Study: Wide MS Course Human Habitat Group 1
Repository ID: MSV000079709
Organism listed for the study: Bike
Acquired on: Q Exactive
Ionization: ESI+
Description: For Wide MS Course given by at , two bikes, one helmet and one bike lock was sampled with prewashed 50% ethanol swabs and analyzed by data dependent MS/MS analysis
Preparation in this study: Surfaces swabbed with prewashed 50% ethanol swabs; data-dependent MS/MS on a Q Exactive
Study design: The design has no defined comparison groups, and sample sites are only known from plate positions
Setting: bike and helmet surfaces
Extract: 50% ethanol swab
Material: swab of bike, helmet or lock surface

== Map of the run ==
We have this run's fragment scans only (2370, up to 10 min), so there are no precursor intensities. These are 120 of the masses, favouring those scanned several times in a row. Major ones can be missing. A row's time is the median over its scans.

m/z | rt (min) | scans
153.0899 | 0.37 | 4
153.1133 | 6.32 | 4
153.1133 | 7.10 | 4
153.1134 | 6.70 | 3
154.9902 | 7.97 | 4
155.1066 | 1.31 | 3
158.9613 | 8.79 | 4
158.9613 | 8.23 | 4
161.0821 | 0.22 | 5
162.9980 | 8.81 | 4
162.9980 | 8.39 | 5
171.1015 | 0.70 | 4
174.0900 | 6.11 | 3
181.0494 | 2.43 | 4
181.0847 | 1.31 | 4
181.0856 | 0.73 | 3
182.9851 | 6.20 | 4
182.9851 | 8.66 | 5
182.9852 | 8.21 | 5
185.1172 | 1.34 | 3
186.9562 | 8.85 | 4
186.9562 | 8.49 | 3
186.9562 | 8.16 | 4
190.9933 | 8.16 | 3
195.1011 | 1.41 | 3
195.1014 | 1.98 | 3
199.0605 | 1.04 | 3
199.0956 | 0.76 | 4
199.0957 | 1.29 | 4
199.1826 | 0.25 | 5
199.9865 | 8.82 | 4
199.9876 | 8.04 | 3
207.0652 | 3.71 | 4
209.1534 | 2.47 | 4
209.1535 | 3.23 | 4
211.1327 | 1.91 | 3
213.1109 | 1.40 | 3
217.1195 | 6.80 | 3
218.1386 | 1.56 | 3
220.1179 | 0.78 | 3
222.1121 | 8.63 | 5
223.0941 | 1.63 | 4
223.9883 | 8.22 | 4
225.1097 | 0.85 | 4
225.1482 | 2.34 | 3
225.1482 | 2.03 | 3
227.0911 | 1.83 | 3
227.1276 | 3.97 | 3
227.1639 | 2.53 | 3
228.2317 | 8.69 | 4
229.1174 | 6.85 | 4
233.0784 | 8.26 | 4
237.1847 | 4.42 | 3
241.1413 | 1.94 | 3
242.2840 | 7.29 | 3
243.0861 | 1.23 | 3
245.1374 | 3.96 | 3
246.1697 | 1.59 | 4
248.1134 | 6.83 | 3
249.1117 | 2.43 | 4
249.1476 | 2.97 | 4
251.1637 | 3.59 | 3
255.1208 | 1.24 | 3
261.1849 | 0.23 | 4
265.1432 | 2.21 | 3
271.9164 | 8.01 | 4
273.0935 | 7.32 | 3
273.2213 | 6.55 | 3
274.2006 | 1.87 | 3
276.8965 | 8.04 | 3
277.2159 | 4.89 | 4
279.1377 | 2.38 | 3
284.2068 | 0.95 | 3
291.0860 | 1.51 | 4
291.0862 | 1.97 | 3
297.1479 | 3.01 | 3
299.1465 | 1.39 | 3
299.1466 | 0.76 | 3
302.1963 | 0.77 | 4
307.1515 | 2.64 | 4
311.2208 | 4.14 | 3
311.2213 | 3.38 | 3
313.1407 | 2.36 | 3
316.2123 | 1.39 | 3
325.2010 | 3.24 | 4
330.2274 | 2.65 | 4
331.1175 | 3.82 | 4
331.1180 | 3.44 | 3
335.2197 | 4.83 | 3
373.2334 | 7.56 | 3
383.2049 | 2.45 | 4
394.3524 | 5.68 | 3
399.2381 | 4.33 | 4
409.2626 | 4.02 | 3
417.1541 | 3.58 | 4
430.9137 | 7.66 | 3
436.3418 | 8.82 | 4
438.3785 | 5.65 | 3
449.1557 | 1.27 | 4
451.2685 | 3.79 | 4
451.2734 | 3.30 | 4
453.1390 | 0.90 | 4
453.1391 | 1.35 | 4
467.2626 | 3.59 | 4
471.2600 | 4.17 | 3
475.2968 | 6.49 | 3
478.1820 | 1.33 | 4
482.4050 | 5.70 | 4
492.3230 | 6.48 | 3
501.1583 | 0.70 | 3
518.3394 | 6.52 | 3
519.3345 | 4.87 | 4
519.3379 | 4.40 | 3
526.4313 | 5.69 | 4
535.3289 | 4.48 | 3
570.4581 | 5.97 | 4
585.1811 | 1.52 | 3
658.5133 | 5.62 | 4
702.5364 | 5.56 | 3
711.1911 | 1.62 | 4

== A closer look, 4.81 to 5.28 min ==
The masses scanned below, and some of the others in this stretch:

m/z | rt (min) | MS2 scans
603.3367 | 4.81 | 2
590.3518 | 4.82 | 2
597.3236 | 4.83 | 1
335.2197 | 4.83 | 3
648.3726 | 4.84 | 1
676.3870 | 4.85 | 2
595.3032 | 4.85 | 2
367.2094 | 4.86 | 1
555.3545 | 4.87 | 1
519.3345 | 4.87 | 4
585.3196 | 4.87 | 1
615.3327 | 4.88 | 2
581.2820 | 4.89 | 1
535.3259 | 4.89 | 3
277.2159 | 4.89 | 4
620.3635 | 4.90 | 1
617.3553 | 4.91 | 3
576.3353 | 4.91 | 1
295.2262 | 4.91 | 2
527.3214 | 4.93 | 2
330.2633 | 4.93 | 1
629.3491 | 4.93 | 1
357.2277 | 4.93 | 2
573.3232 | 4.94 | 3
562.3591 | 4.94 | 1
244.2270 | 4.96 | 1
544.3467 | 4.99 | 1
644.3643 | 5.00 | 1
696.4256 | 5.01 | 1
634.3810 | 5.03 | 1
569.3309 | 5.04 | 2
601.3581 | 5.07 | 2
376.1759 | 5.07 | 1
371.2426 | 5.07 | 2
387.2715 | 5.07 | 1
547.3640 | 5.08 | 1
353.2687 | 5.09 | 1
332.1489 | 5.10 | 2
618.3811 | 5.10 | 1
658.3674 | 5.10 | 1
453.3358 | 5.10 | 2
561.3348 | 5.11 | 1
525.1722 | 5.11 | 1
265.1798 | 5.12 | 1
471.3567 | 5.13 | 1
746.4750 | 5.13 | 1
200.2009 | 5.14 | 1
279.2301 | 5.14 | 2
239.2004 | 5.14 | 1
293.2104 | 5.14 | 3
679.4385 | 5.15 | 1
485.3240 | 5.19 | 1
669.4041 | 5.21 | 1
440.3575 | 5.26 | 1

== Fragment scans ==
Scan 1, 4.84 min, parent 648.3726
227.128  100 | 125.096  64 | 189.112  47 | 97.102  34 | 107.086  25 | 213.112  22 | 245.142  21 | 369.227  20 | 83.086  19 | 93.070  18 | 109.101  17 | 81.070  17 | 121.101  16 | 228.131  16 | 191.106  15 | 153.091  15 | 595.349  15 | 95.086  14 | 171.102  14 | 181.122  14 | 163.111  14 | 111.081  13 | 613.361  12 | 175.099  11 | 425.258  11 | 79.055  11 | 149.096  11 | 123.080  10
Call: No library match. Ranked ion formulas (unconfirmed): C35H54NO10+ 0.49. Fragments with one fitting formula: 171.102 C9H15O3+, 163.111 C11H15O+, 111.081 C7H11O+, 109.101 C8H13+, 107.086 C8H11+, 97.102 C7H13+, 95.086 C7H11+, 93.070 C7H9+, 83.086 C6H11+, 81.070 C6H9+, 79.055 C6H7+.

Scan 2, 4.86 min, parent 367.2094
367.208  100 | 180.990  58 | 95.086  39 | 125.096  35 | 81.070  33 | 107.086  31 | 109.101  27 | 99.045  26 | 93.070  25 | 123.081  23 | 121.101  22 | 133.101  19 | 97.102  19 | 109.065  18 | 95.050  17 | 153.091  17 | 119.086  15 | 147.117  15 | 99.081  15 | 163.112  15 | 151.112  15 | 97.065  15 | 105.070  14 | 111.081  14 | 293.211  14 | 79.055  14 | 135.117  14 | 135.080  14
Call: Likely formula C18H32O6 ([M+Na]+, ion C18H32NaO6+). This ion alone may not settle the call. (p = 0.86).
Assigned peaks: m/z 79.055 C6H7+; m/z 81.070 C6H9+; m/z 93.070 C7H9+; m/z 95.050 C6H7O+; m/z 95.086 C7H11+; m/z 97.065 C6H9O+; m/z 97.102 C7H13+; m/z 99.045 C5H7O2+; m/z 99.081 C6H11O+; m/z 105.070 C8H9+; m/z 107.086 C8H11+; m/z 109.065 C7H9O+; m/z 109.101 C8H13+; m/z 111.081 C7H11O+; m/z 119.086 C9H11+; m/z 135.117 C10H15+; m/z 147.117 C11H15+; m/z 151.112 C10H15O+; m/z 163.112 C11H15O+; m/z 293.211 C18H29O3+; m/z 367.208 C18H32NaO6+ (precursor)

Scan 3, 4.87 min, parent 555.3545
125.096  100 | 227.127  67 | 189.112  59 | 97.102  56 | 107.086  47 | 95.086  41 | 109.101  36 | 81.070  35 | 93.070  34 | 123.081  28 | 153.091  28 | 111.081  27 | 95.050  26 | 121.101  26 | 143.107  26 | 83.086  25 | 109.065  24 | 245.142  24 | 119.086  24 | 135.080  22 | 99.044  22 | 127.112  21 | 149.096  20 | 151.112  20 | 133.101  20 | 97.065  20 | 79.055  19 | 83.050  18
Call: Best ion formula, uncertain: C30H51O9+. This scan alone may not settle the call. (p = 0.60).
Assigned peaks: m/z 79.055 C6H7+; m/z 81.070 C6H9+; m/z 83.050 C5H7O+; m/z 83.086 C6H11+; m/z 93.070 C7H9+; m/z 95.050 C6H7O+; m/z 95.086 C7H11+; m/z 97.065 C6H9O+; m/z 97.102 C7H13+; m/z 99.044 C5H7O2+; m/z 107.086 C8H11+; m/z 109.065 C7H9O+; m/z 109.101 C8H13+; m/z 111.081 C7H11O+; m/z 119.086 C9H11+; m/z 127.112 C8H15O+; m/z 143.107 C8H15O2+; m/z 151.112 C10H15O+; m/z 189.112 C9H17O4+; m/z 227.127 C12H19O4+

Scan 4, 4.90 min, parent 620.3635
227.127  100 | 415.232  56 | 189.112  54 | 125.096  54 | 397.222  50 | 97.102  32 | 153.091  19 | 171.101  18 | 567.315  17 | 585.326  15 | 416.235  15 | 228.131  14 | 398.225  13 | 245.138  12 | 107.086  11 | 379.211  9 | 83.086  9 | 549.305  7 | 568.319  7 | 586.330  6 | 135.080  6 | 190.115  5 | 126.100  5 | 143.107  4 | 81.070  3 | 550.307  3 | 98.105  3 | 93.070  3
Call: Best ion formula, uncertain: C30H54NO12+.
Assigned peaks: m/z 83.086 C6H11+; m/z 97.102 C7H13+; m/z 107.086 C8H11+; m/z 171.101 C9H15O3+; m/z 189.112 C9H17O4+; m/z 227.127 C12H19O4+; m/z 245.138 C12H21O5+; m/z 397.222 C21H33O7+; m/z 415.232 C21H35O8+; m/z 549.305 C30H45O9+; m/z 567.315 C30H47O10+ (2 H2O + NH3 lost); m/z 585.326 C30H49O11+ (H2O + NH3 lost)

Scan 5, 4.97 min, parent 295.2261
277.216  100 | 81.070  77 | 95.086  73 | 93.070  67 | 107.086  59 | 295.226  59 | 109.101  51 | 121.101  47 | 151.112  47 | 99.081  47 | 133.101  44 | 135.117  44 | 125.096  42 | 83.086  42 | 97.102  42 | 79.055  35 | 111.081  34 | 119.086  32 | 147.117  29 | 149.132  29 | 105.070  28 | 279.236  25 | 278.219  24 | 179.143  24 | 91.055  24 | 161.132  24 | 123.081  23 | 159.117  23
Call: The ion is C18H31O3+. (p = 1.00).
Assigned peaks: m/z 79.055 C6H7+; m/z 81.070 C6H9+; m/z 83.086 C6H11+; m/z 91.055 C7H7+; m/z 93.070 C7H9+; m/z 95.086 C7H11+; m/z 97.102 C7H13+ (C11H18O3 lost); m/z 99.081 C6H11O+ (C12H20O2 lost); m/z 105.070 C8H9+ (C10H22O3 lost); m/z 107.086 C8H11+ (C10H20O3 lost); m/z 109.101 C8H13+ (C10H18O3 lost); m/z 111.081 C7H11O+ (C11H20O2 lost); m/z 119.086 C9H11+ (C9H20O3 lost); m/z 135.117 C10H15+ (C8H16O3 lost); m/z 147.117 C11H15+ (C7H16O3 lost); m/z 149.132 C11H17+ (C7H14O3 lost); m/z 151.112 C10H15O+ (C8H16O2 lost); m/z 159.117 C12H15+; m/z 161.132 C12H17+ (C6H14O3 lost); m/z 179.143 C12H19O+ (C6H12O2 lost); m/z 277.216 C18H29O2+ (H2O lost); m/z 295.226 C18H31O3+ (precursor)

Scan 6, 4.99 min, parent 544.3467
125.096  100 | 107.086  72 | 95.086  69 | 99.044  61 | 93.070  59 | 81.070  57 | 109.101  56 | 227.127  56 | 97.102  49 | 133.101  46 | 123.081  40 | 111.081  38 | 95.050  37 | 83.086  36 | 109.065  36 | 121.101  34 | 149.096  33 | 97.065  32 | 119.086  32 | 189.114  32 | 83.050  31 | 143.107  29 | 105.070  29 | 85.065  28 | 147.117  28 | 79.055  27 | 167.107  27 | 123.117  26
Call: Best ion formula, uncertain: C28H50NO9+. This ion alone may not settle the call. (p = 0.84).
Assigned peaks: m/z 79.055 C6H7+; m/z 81.070 C6H9+; m/z 83.050 C5H7O+; m/z 83.086 C6H11+; m/z 85.065 C5H9O+; m/z 93.070 C7H9+; m/z 95.050 C6H7O+; m/z 95.086 C7H11+; m/z 97.065 C6H9O+; m/z 97.102 C7H13+; m/z 99.044 C5H7O2+; m/z 105.070 C8H9+; m/z 107.086 C8H11+; m/z 109.065 C7H9O+; m/z 109.101 C8H13+; m/z 111.081 C7H11O+; m/z 119.086 C9H11+; m/z 123.117 C9H15+; m/z 143.107 C8H15O2+; m/z 147.117 C11H15+; m/z 167.107 C10H15O2+; m/z 189.114 C12H15NO+•; m/z 227.127 C12H19O4+

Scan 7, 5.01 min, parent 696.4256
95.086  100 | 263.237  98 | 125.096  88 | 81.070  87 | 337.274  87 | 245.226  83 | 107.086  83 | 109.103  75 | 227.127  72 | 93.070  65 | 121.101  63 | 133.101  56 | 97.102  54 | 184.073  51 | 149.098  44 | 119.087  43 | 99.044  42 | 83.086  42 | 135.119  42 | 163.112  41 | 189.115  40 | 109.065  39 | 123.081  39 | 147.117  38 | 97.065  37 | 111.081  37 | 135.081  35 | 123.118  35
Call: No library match. Ranked ion formulas (unconfirmed): C44H58NO6+ 0.38. Fragments with one fitting formula: 163.112 C11H15O+, 147.117 C11H15+, 111.081 C7H11O+, 109.065 C7H9O+, 107.086 C8H11+, 99.044 C5H7O2+, 97.102 C7H13+, 97.065 C6H9O+, 95.086 C7H11+, 93.070 C7H9+, 83.086 C6H11+, 81.070 C6H9+.

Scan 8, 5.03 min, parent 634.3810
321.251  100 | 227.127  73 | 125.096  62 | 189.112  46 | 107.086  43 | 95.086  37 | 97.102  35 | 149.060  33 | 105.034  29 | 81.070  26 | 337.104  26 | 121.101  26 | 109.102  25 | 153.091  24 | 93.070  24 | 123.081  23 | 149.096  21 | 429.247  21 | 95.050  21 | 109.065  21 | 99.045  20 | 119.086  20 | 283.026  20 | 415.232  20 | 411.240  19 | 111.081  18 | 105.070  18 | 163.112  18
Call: Best ion formula, uncertain: C31H56NO12+. (p = 0.57).
Assigned peaks: m/z 81.070 C6H9+; m/z 93.070 C7H9+; m/z 95.050 C6H7O+; m/z 95.086 C7H11+; m/z 97.102 C7H13+; m/z 99.045 C5H7O2+; m/z 105.034 C7H5O+; m/z 105.070 C8H9+; m/z 107.086 C8H11+; m/z 109.065 C7H9O+; m/z 109.102 C8H13+; m/z 111.081 C7H11O+; m/z 119.086 C9H11+; m/z 149.060 C9H9O2+; m/z 163.112 C11H15O+; m/z 189.112 C9H17O4+; m/z 227.127 C12H19O4+; m/z 415.232 C21H35O8+; m/z 429.247 C22H37O8+

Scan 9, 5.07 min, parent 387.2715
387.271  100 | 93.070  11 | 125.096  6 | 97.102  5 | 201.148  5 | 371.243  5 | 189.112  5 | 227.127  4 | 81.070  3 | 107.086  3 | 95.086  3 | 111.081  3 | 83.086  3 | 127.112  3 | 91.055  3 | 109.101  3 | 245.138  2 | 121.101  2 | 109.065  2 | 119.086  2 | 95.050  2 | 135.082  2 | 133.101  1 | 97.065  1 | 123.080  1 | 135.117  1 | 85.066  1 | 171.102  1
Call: Best ion formula, uncertain: C19H40NaO6+. This ion alone may not settle the call. (p = 0.64).
Assigned peaks: m/z 81.070 C6H9+; m/z 83.086 C6H11+; m/z 85.066 C5H9O+; m/z 91.055 C7H7+; m/z 93.070 C7H9+; m/z 95.050 C6H7O+; m/z 95.086 C7H11+; m/z 97.065 C6H9O+; m/z 97.102 C7H13+; m/z 107.086 C8H11+; m/z 109.065 C7H9O+; m/z 109.101 C8H13+; m/z 111.081 C7H11O+; m/z 119.086 C9H11+; m/z 127.112 C8H15O+; m/z 135.117 C10H15+; m/z 171.102 C9H15O3+; m/z 189.112 C9H17O4+; m/z 201.148 C11H21O3+; m/z 387.271 C19H40NaO6+ (precursor)

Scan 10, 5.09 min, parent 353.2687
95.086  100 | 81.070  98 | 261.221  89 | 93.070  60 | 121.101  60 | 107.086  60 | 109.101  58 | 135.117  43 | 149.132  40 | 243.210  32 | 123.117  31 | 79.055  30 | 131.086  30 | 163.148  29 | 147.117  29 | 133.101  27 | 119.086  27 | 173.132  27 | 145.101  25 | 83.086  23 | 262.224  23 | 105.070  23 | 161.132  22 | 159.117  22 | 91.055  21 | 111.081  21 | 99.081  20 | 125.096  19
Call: A weak lead: MG 18:3, C21H36O4, [M+H]+. (p = 0.55).
Assigned peaks: m/z 79.055 C6H7+; m/z 81.070 C6H9+; m/z 83.086 C6H11+; m/z 91.055 C7H7+; m/z 93.070 C7H9+; m/z 95.086 C7H11+; m/z 99.081 C6H11O+; m/z 105.070 C8H9+; m/z 107.086 C8H11+; m/z 109.101 C8H13+; m/z 111.081 C7H11O+; m/z 119.086 C9H11+; m/z 123.117 C9H15+; m/z 131.086 C10H11+; m/z 135.117 C10H15+; m/z 145.101 C11H13+; m/z 147.117 C11H15+; m/z 149.132 C11H17+; m/z 159.117 C12H15+; m/z 161.132 C12H17+ (C9H20O4 lost); m/z 163.148 C12H19+ (C9H18O4 lost); m/z 173.132 C13H17+; m/z 243.210 C18H27+; m/z 261.221 C18H29O+ (C3H8O3 lost)

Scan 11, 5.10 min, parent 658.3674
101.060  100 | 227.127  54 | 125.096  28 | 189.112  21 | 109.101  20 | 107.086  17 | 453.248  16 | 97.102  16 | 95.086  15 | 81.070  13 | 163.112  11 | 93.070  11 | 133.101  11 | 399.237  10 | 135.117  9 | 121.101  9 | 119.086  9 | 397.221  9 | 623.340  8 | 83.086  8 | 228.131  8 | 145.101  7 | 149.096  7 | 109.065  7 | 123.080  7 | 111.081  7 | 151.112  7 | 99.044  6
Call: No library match. Formula: undetermined. Fragments with one fitting formula: 163.112 C11H15O+, 151.112 C10H15O+, 145.101 C11H13+, 135.117 C10H15+, 119.086 C9H11+, 111.081 C7H11O+, 109.101 C8H13+, 109.065 C7H9O+, 107.086 C8H11+, 101.060 C5H9O2+, 99.044 C5H7O2+, 97.102 C7H13+, 95.086 C7H11+, 93.070 C7H9+, 83.086 C6H11+, 81.070 C6H9+.

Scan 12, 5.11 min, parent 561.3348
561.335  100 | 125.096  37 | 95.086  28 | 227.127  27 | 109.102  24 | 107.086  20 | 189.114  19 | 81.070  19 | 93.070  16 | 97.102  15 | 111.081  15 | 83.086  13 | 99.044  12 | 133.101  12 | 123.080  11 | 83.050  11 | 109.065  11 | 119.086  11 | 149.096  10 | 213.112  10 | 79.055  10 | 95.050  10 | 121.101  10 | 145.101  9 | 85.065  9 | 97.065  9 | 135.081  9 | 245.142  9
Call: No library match. Ranked ion formulas (unconfirmed): C31H49N2O5S+ 0.50. Assuming C31H49N2O5S+: assigned ions: 227.127 C12H19O4+, 213.112 C11H17O4+, 145.101 C11H13+, 119.086 C9H11+, 111.081 C7H11O+, 109.102 C8H13+, 109.065 C7H9O+, 107.086 C8H11+, 99.044 C5H7O2+, 97.102 C7H13+, 97.065 C6H9O+, 95.086 C7H11+, 95.050 C6H7O+, 93.070 C7H9+, 85.065 C5H9O+, 83.086 C6H11+, 83.050 C5H7O+, 81.070 C6H9+, 79.055 C6H7+.

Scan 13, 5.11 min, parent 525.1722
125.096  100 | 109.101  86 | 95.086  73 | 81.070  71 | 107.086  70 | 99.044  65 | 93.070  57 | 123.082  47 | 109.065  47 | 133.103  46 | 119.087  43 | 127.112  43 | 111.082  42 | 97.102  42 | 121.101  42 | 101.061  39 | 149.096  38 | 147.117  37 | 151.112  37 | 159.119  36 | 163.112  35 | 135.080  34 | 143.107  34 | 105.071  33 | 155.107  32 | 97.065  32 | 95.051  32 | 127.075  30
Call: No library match. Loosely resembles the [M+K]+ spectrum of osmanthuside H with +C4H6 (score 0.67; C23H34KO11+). Formula: undetermined. Fragments with one fitting formula: 163.112 C11H15O+, 155.107 C9H15O2+, 151.112 C10H15O+, 147.117 C11H15+, 143.107 C8H15O2+, 127.112 C8H15O+, 127.075 C7H11O2+, 109.101 C8H13+, 109.065 C7H9O+, 107.086 C8H11+, 99.044 C5H7O2+, 97.102 C7H13+, 97.065 C6H9O+, 95.086 C7H11+, 93.070 C7H9+, 81.070 C6H9+.

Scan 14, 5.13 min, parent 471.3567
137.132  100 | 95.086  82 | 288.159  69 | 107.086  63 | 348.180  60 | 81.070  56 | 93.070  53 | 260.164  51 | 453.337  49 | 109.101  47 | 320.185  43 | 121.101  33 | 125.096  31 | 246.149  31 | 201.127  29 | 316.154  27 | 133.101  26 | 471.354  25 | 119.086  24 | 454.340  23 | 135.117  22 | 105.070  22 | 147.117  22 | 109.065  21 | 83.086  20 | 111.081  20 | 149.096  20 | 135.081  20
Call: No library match. Ranked ion formulas (unconfirmed): C29H47N2O3+ 0.22. Fragments with one fitting formula: 147.117 C11H15+, 137.132 C10H17+, 135.117 C10H15+, 119.086 C9H11+, 111.081 C7H11O+, 109.101 C8H13+, 109.065 C7H9O+, 107.086 C8H11+, 105.070 C8H9+, 95.086 C7H11+, 93.070 C7H9+, 83.086 C6H11+, 81.070 C6H9+.

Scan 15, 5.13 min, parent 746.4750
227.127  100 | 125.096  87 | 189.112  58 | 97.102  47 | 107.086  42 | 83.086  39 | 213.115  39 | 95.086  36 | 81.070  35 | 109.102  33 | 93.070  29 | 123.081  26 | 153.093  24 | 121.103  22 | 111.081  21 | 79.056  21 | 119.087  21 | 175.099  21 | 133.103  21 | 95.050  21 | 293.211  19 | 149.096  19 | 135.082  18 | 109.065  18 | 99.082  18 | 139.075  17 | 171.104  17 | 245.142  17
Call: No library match. Formula: undetermined. Fragments with one fitting formula: 111.081 C7H11O+, 109.102 C8H13+, 109.065 C7H9O+, 107.086 C8H11+, 97.102 C7H13+, 95.086 C7H11+, 95.050 C6H7O+, 93.070 C7H9+, 83.086 C6H11+, 81.070 C6H9+.

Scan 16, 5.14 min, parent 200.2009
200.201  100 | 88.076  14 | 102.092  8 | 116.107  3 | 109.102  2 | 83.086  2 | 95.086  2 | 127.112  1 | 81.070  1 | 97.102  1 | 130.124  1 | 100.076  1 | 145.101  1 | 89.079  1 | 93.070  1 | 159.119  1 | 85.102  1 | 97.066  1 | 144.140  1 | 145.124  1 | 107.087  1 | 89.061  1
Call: Likely Dodecanamide, CCCCCCCCCCCC(N)=O or a close isomer (C12H25NO, [M+H]+). (p = 0.74).
Assigned peaks: m/z 81.070 C6H9+; m/z 83.086 C6H11+ (C6H15NO lost); m/z 88.076 C4H10NO+ (C8H16 lost); m/z 93.070 C7H9+; m/z 95.086 C7H11+; m/z 97.102 C7H13+ (C5H13NO lost); m/z 100.076 C5H10NO+ (C7H16 lost); m/z 102.092 C5H12NO+ (C7H14 lost); m/z 109.102 C8H13+; m/z 116.107 C6H14NO+ (C6H12 lost); m/z 127.112 C8H15O+ (C4H11N lost); m/z 200.201 C12H26NO+ (precursor)

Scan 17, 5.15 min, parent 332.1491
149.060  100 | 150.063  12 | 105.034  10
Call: C18H18O5, seen as [M+NH4]+; assigned to Diethylene glycol dibenzoate, O=C(OCCOCCOC(=O)c1ccccc1)c1ccccc1. (p = 0.97). Class: Benzene and substituted derivatives.
Candidates for C18H18O5 [M+NH4]+, with the chance of each: Diethylene glycol dibenzoate, O=C(OCCOCCOC(=O)c1ccccc1)c1ccccc1: 0.97; not listed: 0.03
Assigned peaks: m/z 105.034 C7H5O+ benzoyl; m/z 149.060 C9H9O2+ (*CCOC(=O)c1ccccc1)

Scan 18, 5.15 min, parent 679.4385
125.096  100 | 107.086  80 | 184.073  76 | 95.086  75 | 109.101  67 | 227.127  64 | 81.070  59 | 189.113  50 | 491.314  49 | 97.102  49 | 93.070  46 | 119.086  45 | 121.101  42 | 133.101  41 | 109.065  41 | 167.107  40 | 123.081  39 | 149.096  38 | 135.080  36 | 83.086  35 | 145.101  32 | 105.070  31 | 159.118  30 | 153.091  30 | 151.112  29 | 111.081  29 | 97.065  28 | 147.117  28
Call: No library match. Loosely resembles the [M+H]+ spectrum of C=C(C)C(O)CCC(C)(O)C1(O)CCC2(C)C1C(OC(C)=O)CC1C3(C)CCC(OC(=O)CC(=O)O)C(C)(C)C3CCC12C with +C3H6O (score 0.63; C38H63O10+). Formula: undetermined. Fragments with one fitting formula: 151.112 C10H15O+, 147.117 C11H15+, 145.101 C11H13+, 119.086 C9H11+, 111.081 C7H11O+, 109.101 C8H13+, 109.065 C7H9O+, 107.086 C8H11+, 105.070 C8H9+, 97.102 C7H13+, 97.065 C6H9O+, 95.086 C7H11+, 93.070 C7H9+, 83.086 C6H11+, 81.070 C6H9+.

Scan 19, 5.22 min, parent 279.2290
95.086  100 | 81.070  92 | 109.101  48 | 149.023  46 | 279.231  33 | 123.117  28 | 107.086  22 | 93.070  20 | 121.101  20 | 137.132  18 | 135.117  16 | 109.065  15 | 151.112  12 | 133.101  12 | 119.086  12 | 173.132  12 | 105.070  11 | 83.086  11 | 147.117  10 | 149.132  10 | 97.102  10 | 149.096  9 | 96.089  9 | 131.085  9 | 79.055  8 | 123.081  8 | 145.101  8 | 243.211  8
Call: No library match. Ranked ion formulas (unconfirmed): C16H32NaO2+ 0.09. Fragments with one fitting formula: 97.102 C7H13+, 83.086 C6H11+, 79.055 C6H7+.

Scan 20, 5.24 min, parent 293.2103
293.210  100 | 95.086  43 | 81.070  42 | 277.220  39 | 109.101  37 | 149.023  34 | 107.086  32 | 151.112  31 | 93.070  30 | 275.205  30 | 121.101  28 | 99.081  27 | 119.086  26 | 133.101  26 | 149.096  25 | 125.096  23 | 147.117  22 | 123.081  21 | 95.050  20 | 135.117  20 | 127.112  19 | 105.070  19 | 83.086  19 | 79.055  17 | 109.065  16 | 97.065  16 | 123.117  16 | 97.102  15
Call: Best ion formula, uncertain: C18H29O3+. (p = 0.78).
Assigned peaks: m/z 79.055 C6H7+; m/z 81.070 C6H9+; m/z 83.086 C6H11+; m/z 93.070 C7H9+; m/z 95.050 C6H7O+ (C12H22O2 lost); m/z 95.086 C7H11+ (C11H18O3 lost); m/z 97.065 C6H9O+ (C12H20O2 lost); m/z 97.102 C7H13+ (C11H16O3 lost); m/z 99.081 C6H11O+ (C12H18O2 lost); m/z 105.070 C8H9+ (C10H20O3 lost); m/z 107.086 C8H11+ (C10H18O3 lost); m/z 109.065 C7H9O+ (C11H20O2 lost); m/z 109.101 C8H13+ (C10H16O3 lost); m/z 119.086 C9H11+ (C9H18O3 lost); m/z 123.117 C9H15+ (C9H14O3 lost); m/z 127.112 C8H15O+ (C10H14O2 lost); m/z 135.117 C10H15+ (C8H14O3 lost); m/z 147.117 C11H15+ (C7H14O3 lost); m/z 151.112 C10H15O+ (C8H14O2 lost); m/z 293.210 C18H29O3+ (precursor)

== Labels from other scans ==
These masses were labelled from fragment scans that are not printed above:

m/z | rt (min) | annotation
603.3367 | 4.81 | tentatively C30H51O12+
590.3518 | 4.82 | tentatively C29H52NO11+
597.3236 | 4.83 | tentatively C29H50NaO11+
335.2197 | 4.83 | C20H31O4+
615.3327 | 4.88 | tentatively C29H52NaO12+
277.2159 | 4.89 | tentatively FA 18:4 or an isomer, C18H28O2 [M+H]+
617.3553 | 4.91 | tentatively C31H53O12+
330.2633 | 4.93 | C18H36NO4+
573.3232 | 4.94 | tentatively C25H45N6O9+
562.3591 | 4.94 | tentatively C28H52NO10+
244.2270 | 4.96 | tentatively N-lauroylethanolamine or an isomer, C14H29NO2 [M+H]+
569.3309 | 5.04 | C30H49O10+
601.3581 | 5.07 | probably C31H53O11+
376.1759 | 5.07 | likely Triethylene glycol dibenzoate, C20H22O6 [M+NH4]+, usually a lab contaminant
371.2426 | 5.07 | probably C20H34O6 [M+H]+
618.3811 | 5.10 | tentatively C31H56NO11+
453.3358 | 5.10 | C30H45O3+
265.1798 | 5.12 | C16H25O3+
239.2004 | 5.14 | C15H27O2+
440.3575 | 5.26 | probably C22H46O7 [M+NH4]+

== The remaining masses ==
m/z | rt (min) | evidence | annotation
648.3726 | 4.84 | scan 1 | no label
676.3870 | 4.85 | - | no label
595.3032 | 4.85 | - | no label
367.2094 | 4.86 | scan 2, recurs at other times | probably C18H32O6 [M+Na]+ (perhaps background, or a peak's tail)
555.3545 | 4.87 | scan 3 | tentatively C30H51O9+
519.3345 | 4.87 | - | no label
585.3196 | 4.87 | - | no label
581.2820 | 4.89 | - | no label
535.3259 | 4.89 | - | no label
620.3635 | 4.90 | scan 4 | tentatively C30H54NO12+
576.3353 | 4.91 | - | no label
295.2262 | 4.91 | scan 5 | C18H31O3+
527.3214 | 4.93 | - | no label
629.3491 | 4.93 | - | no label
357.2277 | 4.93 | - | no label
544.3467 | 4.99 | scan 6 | tentatively C28H50NO9+
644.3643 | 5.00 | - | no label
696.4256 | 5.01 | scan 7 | no label
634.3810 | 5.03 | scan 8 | tentatively C31H56NO12+
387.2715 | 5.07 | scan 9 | tentatively C19H40NaO6+
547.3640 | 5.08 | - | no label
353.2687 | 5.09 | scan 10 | tentatively MG 18:3, C21H36O4 [M+H]+
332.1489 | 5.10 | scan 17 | Diethylene glycol dibenzoate, C18H18O5 [M+NH4]+, usually a lab contaminant
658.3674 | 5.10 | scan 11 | no label
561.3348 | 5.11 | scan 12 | no label
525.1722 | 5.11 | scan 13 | no label
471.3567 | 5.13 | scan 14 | no label
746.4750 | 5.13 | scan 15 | no label
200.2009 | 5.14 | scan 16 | likely Dodecanamide or an isomer, C12H25NO [M+H]+, usually a lab contaminant
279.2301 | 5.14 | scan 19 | no label
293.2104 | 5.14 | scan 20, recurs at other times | tentatively C18H29O3+ (perhaps background, or a peak's tail)
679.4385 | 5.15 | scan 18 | no label
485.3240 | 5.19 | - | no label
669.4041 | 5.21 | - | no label